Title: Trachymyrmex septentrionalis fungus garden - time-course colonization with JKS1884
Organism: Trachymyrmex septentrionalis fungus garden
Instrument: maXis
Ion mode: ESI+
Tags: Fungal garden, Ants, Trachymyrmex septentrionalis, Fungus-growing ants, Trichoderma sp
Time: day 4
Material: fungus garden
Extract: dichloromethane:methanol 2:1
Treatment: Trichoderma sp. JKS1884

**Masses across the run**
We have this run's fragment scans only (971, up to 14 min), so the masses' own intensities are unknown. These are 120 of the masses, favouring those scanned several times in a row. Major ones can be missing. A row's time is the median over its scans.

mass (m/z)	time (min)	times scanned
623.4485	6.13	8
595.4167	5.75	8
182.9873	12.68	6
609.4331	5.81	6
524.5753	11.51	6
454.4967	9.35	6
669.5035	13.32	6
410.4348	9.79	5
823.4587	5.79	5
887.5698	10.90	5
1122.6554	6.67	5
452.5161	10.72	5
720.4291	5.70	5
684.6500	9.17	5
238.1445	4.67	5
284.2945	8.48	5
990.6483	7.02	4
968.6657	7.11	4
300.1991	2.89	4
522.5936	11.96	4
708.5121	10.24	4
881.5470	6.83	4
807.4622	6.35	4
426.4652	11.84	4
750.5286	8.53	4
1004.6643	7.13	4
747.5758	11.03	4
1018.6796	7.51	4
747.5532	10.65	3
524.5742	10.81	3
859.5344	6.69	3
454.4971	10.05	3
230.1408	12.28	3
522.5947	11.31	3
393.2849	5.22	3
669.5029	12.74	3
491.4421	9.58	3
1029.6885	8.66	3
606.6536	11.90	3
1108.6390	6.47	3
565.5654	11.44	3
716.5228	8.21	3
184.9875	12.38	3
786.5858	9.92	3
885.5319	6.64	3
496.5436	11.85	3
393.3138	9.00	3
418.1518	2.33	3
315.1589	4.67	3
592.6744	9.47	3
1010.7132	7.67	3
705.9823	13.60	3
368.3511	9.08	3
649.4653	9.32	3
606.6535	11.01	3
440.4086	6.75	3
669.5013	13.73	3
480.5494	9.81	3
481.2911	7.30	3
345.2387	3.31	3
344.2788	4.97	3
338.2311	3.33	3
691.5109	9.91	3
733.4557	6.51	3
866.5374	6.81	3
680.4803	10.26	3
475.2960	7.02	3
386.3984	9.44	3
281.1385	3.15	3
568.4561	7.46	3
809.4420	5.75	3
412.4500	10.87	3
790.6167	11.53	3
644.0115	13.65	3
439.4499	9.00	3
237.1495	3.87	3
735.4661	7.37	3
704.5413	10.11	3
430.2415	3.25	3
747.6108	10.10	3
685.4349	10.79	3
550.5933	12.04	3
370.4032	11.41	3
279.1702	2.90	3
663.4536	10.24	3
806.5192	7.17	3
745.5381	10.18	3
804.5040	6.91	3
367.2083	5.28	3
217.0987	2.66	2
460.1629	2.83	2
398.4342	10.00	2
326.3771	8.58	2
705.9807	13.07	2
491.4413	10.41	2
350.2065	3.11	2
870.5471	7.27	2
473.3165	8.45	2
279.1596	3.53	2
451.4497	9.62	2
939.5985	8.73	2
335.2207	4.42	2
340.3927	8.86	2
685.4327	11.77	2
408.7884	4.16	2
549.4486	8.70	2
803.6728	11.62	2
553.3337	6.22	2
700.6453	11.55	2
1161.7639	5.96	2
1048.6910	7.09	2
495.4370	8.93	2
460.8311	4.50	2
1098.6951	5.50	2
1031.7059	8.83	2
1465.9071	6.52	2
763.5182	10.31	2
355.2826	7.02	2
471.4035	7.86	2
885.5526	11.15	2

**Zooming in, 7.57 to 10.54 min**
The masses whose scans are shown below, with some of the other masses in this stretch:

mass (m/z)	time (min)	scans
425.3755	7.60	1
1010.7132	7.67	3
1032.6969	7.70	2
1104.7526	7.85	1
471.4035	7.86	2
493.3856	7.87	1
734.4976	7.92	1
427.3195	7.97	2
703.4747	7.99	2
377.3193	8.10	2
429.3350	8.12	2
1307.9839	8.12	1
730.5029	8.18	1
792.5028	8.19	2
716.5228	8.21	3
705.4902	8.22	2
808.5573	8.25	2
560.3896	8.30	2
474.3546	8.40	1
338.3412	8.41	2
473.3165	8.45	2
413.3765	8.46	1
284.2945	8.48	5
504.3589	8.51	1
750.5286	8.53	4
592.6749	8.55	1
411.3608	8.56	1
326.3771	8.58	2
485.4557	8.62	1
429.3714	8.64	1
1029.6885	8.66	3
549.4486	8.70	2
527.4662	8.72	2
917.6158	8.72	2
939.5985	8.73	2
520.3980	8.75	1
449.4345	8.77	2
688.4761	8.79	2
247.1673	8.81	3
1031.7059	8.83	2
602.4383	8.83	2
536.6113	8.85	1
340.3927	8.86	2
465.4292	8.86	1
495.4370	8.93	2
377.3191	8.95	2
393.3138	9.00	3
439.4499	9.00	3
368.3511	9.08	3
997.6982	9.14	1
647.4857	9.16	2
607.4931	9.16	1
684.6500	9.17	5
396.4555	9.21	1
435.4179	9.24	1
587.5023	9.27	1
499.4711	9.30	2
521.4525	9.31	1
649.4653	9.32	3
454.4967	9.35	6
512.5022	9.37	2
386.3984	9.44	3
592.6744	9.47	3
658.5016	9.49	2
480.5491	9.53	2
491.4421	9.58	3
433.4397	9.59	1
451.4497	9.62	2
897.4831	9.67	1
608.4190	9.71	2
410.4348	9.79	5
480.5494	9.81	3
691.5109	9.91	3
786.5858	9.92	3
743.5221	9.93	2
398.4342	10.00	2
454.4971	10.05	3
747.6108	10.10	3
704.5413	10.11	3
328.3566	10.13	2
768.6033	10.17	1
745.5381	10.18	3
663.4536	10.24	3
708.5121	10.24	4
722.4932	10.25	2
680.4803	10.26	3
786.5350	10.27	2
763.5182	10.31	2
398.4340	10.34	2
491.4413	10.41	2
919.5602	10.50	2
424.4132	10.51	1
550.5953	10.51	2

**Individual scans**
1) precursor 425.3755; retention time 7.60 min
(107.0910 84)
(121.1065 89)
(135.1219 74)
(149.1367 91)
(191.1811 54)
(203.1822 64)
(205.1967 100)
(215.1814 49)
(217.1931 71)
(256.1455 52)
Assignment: Composition C30H49O+; not identified further. Much of the strong signal is not assigned to this ion.

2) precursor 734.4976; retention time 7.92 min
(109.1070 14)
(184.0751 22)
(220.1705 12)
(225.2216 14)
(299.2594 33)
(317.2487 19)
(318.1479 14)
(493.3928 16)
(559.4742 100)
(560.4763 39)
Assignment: Ion formula probably C38H73NO10P+. Class: Glycerophospholipids.
Peak formulas, by exact mass:
559.4742 C36H63O4+
493.3928 C30H53O5+
318.1479 C14H25NO5P+
317.2487 C21H33O2+
299.2594 C18H35O3+
225.2216 C15H29O+
220.1705 C14H22NO+
184.0751 C5H15NO4P+

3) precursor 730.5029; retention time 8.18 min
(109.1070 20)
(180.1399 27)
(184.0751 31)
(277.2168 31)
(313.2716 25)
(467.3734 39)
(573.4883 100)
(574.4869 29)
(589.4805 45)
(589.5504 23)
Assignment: Ion formula probably C39H73NO9P+. Class: Glycerophospholipids.
Peak formulas, by exact mass:
589.4805 C37H66O3P+
574.4869 C36H64NO4+
573.4883 C37H65O4+
467.3734 C28H51O5+
277.2168 C18H29O2+
184.0751 C5H15NO4P+
180.1399 C11H18NO+

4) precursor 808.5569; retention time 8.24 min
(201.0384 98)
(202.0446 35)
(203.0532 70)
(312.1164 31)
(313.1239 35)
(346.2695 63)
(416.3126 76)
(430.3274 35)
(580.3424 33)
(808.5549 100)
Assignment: A weak lead: HexCer 37:3;O5, C43H79NO11, [M+Na]+.
Peak formulas, by exact mass:
808.5549 C43H79NNaO11+ precursor
430.3274 C31H42O+•
346.2695 C26H34+•
313.1239 C22H17O2+
312.1164 C22H16O2+•
203.0532 C6H12NaO6+
201.0384 C6H10NaO6+

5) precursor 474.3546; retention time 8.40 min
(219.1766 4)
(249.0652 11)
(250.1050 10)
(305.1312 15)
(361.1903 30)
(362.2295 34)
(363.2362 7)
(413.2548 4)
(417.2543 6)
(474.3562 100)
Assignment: Formula: undetermined. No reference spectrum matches.

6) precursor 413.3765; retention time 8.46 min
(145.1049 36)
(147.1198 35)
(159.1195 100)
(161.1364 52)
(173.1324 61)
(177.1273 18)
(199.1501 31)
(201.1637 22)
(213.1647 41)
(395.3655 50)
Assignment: Formula: undetermined. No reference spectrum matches.

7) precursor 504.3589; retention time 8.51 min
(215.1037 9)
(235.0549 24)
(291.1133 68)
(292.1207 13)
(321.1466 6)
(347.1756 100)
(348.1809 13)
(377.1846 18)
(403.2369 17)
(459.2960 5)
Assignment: Ion formula probably C30H51NO3P+. A better scan would help confirm this.

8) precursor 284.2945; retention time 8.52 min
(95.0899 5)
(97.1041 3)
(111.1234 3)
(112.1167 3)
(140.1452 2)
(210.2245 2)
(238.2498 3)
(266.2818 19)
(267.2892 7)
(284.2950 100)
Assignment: Composition C18H38NO+; not identified further.

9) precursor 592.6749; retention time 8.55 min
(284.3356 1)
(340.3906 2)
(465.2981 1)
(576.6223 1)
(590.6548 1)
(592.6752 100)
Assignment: Ion formula probably C41H86N+.

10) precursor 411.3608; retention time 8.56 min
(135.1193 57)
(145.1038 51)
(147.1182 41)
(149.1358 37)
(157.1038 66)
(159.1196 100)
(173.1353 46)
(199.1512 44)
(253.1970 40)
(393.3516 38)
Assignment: Ion formula probably C29H47O+. This ion alone may not settle the call. Much of the strong signal is not assigned to this ion.

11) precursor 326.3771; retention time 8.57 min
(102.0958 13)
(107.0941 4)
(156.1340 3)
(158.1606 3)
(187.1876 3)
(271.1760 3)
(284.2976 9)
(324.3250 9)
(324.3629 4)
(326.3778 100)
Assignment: Ion formula probably C22H48N+. A better scan would help confirm this.

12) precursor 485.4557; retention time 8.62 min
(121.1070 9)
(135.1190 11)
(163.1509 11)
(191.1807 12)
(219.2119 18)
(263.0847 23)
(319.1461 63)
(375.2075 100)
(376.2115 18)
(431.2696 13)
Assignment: Likely formula C30H60O4 ([M+H]+, ion C30H61O4+). Much of the strong signal is not assigned to this ion.

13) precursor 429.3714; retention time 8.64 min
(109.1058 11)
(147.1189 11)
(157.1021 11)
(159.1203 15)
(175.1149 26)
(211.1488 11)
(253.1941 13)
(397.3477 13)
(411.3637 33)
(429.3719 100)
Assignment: Composition C29H49O2+; not identified further. A better scan would help confirm this.

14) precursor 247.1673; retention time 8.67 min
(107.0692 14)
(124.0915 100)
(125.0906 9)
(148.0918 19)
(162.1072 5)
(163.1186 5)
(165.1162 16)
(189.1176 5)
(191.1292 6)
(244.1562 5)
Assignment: Ion formula probably C12H19N6+. The call may need more than this one scan. Much of the strong signal is not assigned to this ion.

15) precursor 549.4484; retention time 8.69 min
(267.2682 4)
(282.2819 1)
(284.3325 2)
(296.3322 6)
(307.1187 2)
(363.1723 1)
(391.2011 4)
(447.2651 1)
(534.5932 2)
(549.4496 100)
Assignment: Ion formula probably C32H62NaO5+. This ion alone may not settle the call.

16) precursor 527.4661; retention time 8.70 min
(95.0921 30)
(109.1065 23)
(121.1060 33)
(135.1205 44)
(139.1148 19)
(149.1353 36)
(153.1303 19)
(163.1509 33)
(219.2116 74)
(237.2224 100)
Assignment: Ion formula probably C32H63O5+. This ion alone may not settle the call. Much of the strong signal is not assigned to this ion.

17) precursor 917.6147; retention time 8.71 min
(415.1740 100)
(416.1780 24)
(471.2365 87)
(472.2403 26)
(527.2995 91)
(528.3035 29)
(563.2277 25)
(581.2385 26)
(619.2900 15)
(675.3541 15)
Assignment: [M+H]+ of C56H84O10; best candidate, uncertain: CC(C)(C)c1cc(CCC(=O)OCC(CO)(COC(=O)CCc2cc(C(C)(C)C)c(O)c(C(C)(C)C)c2)COC(=O)CCc2cc(C(C)(C)C)c(O)c(C(C)(C)C)c2)cc(C(C)(C)C)c1O. A better scan would help confirm this.
Structure candidates for C56H84O10 [M+H]+, most likely first:
66% CC(C)(C)c1cc(CCC(=O)OCC(CO)(COC(=O)CCc2cc(C(C)(C)C)c(O)c(C(C)(C)C)c2)COC(=O)CCc2cc(C(C)(C)C)c(O)c(C(C)(C)C)c2)cc(C(C)(C)C)c1O
34% not listed
Peak formulas, by exact mass:
675.3541 C40H51O9+
619.2900 C36H43O9+
581.2385 C32H37O10+
563.2277 C32H35O9+
527.2995 C31H43O7+
471.2365 C34H31O2+
415.1740 C30H23O2+

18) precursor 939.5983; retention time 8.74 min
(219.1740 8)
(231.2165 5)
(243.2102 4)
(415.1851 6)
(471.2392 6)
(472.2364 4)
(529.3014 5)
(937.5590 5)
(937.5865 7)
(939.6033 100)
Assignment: Appears at about the same time as scan 17, and the two masses fit one molecule, C56H84O10, as [M+H]+ there and [M+Na]+ here. The ion is then C56H84NaO10+.

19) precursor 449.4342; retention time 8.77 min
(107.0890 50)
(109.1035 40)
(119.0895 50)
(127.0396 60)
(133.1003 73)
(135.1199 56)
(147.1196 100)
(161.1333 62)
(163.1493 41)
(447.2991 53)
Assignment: Fragments with one fitting formula: 163.1493 C12H19+, 161.1333 C12H17+. Formula: undetermined. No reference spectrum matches.

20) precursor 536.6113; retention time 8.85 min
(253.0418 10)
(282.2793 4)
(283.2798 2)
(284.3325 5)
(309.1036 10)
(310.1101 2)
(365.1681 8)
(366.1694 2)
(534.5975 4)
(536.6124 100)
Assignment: Likely formula C37H78N ([M]+, ion C37H78N+).

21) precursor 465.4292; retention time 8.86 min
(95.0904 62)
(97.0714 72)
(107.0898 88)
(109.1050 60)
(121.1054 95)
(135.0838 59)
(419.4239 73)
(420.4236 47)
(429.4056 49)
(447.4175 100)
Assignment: Ion formula probably C30H57O3+. Much of the strong signal is not assigned to this ion.

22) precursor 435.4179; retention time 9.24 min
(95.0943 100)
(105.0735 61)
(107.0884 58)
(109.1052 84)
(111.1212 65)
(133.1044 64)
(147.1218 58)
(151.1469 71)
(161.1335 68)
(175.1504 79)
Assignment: Fragments with one fitting formula: 161.1335 C12H17+. Formula: undetermined. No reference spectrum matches.

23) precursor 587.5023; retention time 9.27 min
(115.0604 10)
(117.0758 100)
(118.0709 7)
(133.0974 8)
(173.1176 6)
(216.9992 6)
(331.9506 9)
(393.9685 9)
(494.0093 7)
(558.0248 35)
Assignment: Fragments with one fitting formula: 133.0974 C5H13N2O2+. Formula: undetermined. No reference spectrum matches.

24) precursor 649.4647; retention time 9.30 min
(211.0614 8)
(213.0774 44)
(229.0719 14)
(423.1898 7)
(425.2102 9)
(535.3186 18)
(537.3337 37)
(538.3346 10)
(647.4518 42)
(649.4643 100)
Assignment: Formula: undetermined. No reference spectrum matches.

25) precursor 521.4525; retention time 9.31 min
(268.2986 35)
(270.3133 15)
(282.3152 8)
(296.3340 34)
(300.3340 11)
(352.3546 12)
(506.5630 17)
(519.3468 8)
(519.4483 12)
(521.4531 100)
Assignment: Composition C31H62NaO4+; not identified further. This ion alone may not settle the call.

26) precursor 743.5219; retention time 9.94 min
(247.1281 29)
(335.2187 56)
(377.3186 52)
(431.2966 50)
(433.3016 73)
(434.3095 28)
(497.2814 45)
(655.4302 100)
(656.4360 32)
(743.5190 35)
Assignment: Formula: undetermined. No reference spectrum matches.

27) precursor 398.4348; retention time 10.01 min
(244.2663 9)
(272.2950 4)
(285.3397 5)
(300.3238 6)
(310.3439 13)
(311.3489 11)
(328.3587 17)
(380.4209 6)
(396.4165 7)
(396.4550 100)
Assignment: Ion formula probably C26H56NO+. A better scan would help confirm this. Much of the strong signal is not assigned to this ion.

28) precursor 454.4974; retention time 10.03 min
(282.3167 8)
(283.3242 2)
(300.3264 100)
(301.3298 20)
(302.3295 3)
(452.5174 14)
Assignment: Ion formula probably C30H64NO+.
Peak formulas, by exact mass:
300.3264 C19H42NO+
282.3167 C19H40N+

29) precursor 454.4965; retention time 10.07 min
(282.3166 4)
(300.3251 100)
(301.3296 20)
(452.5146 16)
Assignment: Ion formula probably C30H64NO+. The call may need more than this one scan.

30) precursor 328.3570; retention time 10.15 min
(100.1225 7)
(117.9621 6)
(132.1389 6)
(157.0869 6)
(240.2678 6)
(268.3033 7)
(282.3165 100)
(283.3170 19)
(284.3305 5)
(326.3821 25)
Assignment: Ion formula probably C21H46NO+. The call may need more than this one scan.
Peak formulas, by exact mass:
282.3165 C19H40N+
132.1389 C7H18NO+

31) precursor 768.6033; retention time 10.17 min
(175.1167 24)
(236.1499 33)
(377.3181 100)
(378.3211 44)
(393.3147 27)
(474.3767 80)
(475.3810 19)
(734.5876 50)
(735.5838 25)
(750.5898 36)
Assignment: Formula: undetermined. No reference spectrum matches.

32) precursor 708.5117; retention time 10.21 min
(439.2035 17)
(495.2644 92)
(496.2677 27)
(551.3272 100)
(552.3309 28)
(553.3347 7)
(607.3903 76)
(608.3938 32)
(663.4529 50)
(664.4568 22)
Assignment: Formula candidates: C37H75NO9P+ 0.12. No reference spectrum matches.

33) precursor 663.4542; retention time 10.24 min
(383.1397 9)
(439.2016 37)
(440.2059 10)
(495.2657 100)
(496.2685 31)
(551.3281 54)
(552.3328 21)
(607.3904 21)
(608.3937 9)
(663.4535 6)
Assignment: Putatively Tris(2,4-di-tert-butylphenyl)phosphate (C42H63O4P, [M+H]+): CC(C)(C)c1ccc(OP(=O)(Oc2ccc(C(C)(C)C)cc2C(C)(C)C)Oc2ccc(C(C)(C)C)cc2C(C)(C)C)c(C(C)(C)C)c1. Class: Organic acids and derivatives > Organic phosphoric acids and derivatives.
Peak formulas, by exact mass:
663.4535 C42H64O4P+ precursor
607.3904 C38H56O4P+
551.3281 C34H48O4P+
495.2657 C30H40O4P+

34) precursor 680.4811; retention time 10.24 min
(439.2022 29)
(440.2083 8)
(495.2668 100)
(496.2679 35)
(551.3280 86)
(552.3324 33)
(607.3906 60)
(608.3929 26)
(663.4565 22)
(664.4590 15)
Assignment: Elutes with scan 33, and the two masses fit one molecule, C42H63O4P, as [M+H]+ there and [M+NH4]+ here. So this ion is probably C42H67NO4P+.
Peak formulas, by exact mass:
663.4565 C42H64O4P+
607.3906 C38H56O4P+
551.3280 C34H48O4P+
495.2668 C30H40O4P+

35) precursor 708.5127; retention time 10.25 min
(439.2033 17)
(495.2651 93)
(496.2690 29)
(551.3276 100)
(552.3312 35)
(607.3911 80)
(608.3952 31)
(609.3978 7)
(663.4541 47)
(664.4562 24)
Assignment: Formula candidates: C37H75NO9P+ 0.21. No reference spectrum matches.

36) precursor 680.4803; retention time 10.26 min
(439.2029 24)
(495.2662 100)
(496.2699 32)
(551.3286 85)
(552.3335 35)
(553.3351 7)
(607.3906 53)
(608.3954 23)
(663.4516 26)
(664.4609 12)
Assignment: Appears at about the same time as scan 33, and the two masses fit one molecule, C42H63O4P, as [M+H]+ there and [M+NH4]+ here. Likely Tris(2,4-di-tert-butylphenyl)phosphate, CC(C)(C)c1ccc(OP(=O)(Oc2ccc(C(C)(C)C)cc2C(C)(C)C)Oc2ccc(C(C)(C)C)cc2C(C)(C)C)c(C(C)(C)C)c1 (C42H63O4P, [M+NH4]+). Class: Organic phosphoric acids and derivatives.
Structure candidates for C42H63O4P [M+NH4]+, most likely first:
80% Tris(2,4-di-tert-butylphenyl)phosphate, CC(C)(C)c1ccc(OP(=O)(Oc2ccc(C(C)(C)C)cc2C(C)(C)C)Oc2ccc(C(C)(C)C)cc2C(C)(C)C)c(C(C)(C)C)c1
20% not listed
Peak formulas, by exact mass:
664.4609 C42H65O4P+•
607.3906 C38H56O4P+
551.3286 C34H48O4P+
495.2662 C30H40O4P+
439.2029 C26H32O4P+

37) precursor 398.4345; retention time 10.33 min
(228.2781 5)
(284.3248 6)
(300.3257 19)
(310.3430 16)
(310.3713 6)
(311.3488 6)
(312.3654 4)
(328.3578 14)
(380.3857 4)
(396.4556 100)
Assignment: Ion formula probably C26H56NO+. A better scan would help confirm this. Much of the strong signal is not assigned to this ion.

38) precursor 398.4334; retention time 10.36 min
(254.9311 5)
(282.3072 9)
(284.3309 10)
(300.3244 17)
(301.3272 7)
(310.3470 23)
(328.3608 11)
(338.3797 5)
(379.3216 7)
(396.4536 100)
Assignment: Ion formula probably C26H56NO+. A better scan would help confirm this.

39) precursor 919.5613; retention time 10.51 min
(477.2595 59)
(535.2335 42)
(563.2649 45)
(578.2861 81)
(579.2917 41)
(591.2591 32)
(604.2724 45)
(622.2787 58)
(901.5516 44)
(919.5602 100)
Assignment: Formula: undetermined. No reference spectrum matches.

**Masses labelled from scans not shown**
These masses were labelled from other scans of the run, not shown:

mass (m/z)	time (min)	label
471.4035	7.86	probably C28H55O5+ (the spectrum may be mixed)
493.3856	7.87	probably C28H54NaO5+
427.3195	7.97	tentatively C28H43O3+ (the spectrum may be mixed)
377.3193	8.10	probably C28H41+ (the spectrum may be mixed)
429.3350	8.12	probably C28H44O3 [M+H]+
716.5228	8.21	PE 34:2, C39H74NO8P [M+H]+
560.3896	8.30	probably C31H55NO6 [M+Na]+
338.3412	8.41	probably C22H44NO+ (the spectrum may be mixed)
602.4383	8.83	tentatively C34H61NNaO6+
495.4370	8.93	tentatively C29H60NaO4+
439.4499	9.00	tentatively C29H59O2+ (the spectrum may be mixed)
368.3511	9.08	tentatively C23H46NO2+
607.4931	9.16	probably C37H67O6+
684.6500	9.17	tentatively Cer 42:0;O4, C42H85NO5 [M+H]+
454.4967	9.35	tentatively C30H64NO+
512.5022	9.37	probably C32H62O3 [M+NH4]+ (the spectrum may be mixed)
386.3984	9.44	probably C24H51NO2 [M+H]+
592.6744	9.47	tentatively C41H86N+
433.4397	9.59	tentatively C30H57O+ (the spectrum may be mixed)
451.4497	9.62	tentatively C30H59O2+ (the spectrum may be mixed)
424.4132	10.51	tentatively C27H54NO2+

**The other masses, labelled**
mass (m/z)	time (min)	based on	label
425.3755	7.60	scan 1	probably C30H49O+ (the spectrum may be mixed)
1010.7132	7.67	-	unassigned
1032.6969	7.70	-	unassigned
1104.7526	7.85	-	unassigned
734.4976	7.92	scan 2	tentatively C38H73NO10P+
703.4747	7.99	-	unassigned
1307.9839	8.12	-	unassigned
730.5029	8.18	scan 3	tentatively C39H73NO9P+
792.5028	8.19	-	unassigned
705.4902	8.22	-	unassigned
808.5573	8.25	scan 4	tentatively HexCer 37:3;O5, C43H79NO11 [M+Na]+
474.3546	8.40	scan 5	unassigned
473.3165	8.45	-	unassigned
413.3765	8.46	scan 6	unassigned
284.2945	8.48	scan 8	probably C18H38NO+
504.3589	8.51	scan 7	tentatively C30H51NO3P+
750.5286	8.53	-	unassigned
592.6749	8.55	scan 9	tentatively C41H86N+
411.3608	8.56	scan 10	tentatively C29H47O+ (the spectrum may be mixed)
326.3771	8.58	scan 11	tentatively C22H48N+
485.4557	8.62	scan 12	probably C30H60O4 [M+H]+ (the spectrum may be mixed)
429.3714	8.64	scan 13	probably C29H49O2+
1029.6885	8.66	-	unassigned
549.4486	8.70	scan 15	tentatively C32H62NaO5+
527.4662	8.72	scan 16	tentatively C32H63O5+ (the spectrum may be mixed)
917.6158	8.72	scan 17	tentatively CC(C)(C)c1cc(CCC(=O)OCC(CO)(COC(=O)CCc2cc(C(C)(C)C)c(O)c(C(C)(C)C)c2)COC(=O)CCc2cc(C(C)(C)C)c(O)c(C(C)(C)C)c2)cc(C(C)(C)C)c1O, C56H84O10 [M+H]+, usually a lab contaminant
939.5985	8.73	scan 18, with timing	probably [M+Na]+ of the molecule that gives 917.6158 (C56H84O10), usually a lab contaminant
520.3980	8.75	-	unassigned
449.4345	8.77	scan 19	unassigned
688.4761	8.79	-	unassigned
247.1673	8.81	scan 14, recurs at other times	tentatively C12H19N6+ (the spectrum may be mixed) (perhaps background, or a peak's tail)
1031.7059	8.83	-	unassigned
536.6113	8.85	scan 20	probably C37H78N [M]+
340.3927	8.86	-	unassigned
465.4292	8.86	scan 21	tentatively C30H57O3+ (the spectrum may be mixed)
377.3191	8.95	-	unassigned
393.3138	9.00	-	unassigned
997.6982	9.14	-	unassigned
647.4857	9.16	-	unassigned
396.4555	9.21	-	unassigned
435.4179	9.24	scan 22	unassigned
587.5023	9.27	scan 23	unassigned
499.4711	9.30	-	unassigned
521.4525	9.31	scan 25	probably C31H62NaO4+
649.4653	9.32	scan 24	unassigned
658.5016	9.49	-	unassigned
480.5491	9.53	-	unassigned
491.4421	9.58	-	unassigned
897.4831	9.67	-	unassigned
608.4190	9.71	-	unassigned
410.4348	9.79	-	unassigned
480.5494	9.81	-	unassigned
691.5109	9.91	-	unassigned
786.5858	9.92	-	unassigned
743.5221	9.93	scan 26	unassigned
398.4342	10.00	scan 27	tentatively C26H56NO+ (the spectrum may be mixed)
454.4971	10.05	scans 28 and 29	tentatively C30H64NO+
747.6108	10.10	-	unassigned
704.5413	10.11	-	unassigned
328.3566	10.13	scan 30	tentatively C21H46NO+
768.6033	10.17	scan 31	unassigned
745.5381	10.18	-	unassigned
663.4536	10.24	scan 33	putatively Tris(2,4-di-tert-butylphenyl)phosphate, C42H63O4P [M+H]+, usually a lab contaminant
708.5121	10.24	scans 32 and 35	unassigned
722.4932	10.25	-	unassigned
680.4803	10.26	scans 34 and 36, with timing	probably [M+NH4]+ of the molecule that gives 663.4536 (putatively Tris(2,4-di-tert-butylphenyl)phosphate), usually a lab contaminant
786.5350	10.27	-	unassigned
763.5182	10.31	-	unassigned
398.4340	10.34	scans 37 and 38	tentatively C26H56NO+ (the spectrum may be mixed)
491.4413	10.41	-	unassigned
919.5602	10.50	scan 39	unassigned
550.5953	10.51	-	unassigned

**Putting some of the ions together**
- At 8.72 min, 2 masses probably come from one molecule, tentatively CC(C)(C)c1cc(CCC(=O)OCC(CO)(COC(=O)CCc2cc(C(C)(C)C)c(O)c(C(C)(C)C)c2)COC(=O)CCc2cc(C(C)(C)C)c(O)c(C(C)(C)C)c2)cc(C(C)(C)C)c1O (C56H84O10), usually a lab contaminant: 917.6158 [M+H]+ and 939.5985 [M+Na]+.
- At 10.24 min, 2 masses probably come from one molecule, putatively Tris(2,4-di-tert-butylphenyl)phosphate (C42H63O4P), usually a lab contaminant: 663.4536 [M+H]+ and 680.4803 [M+NH4]+.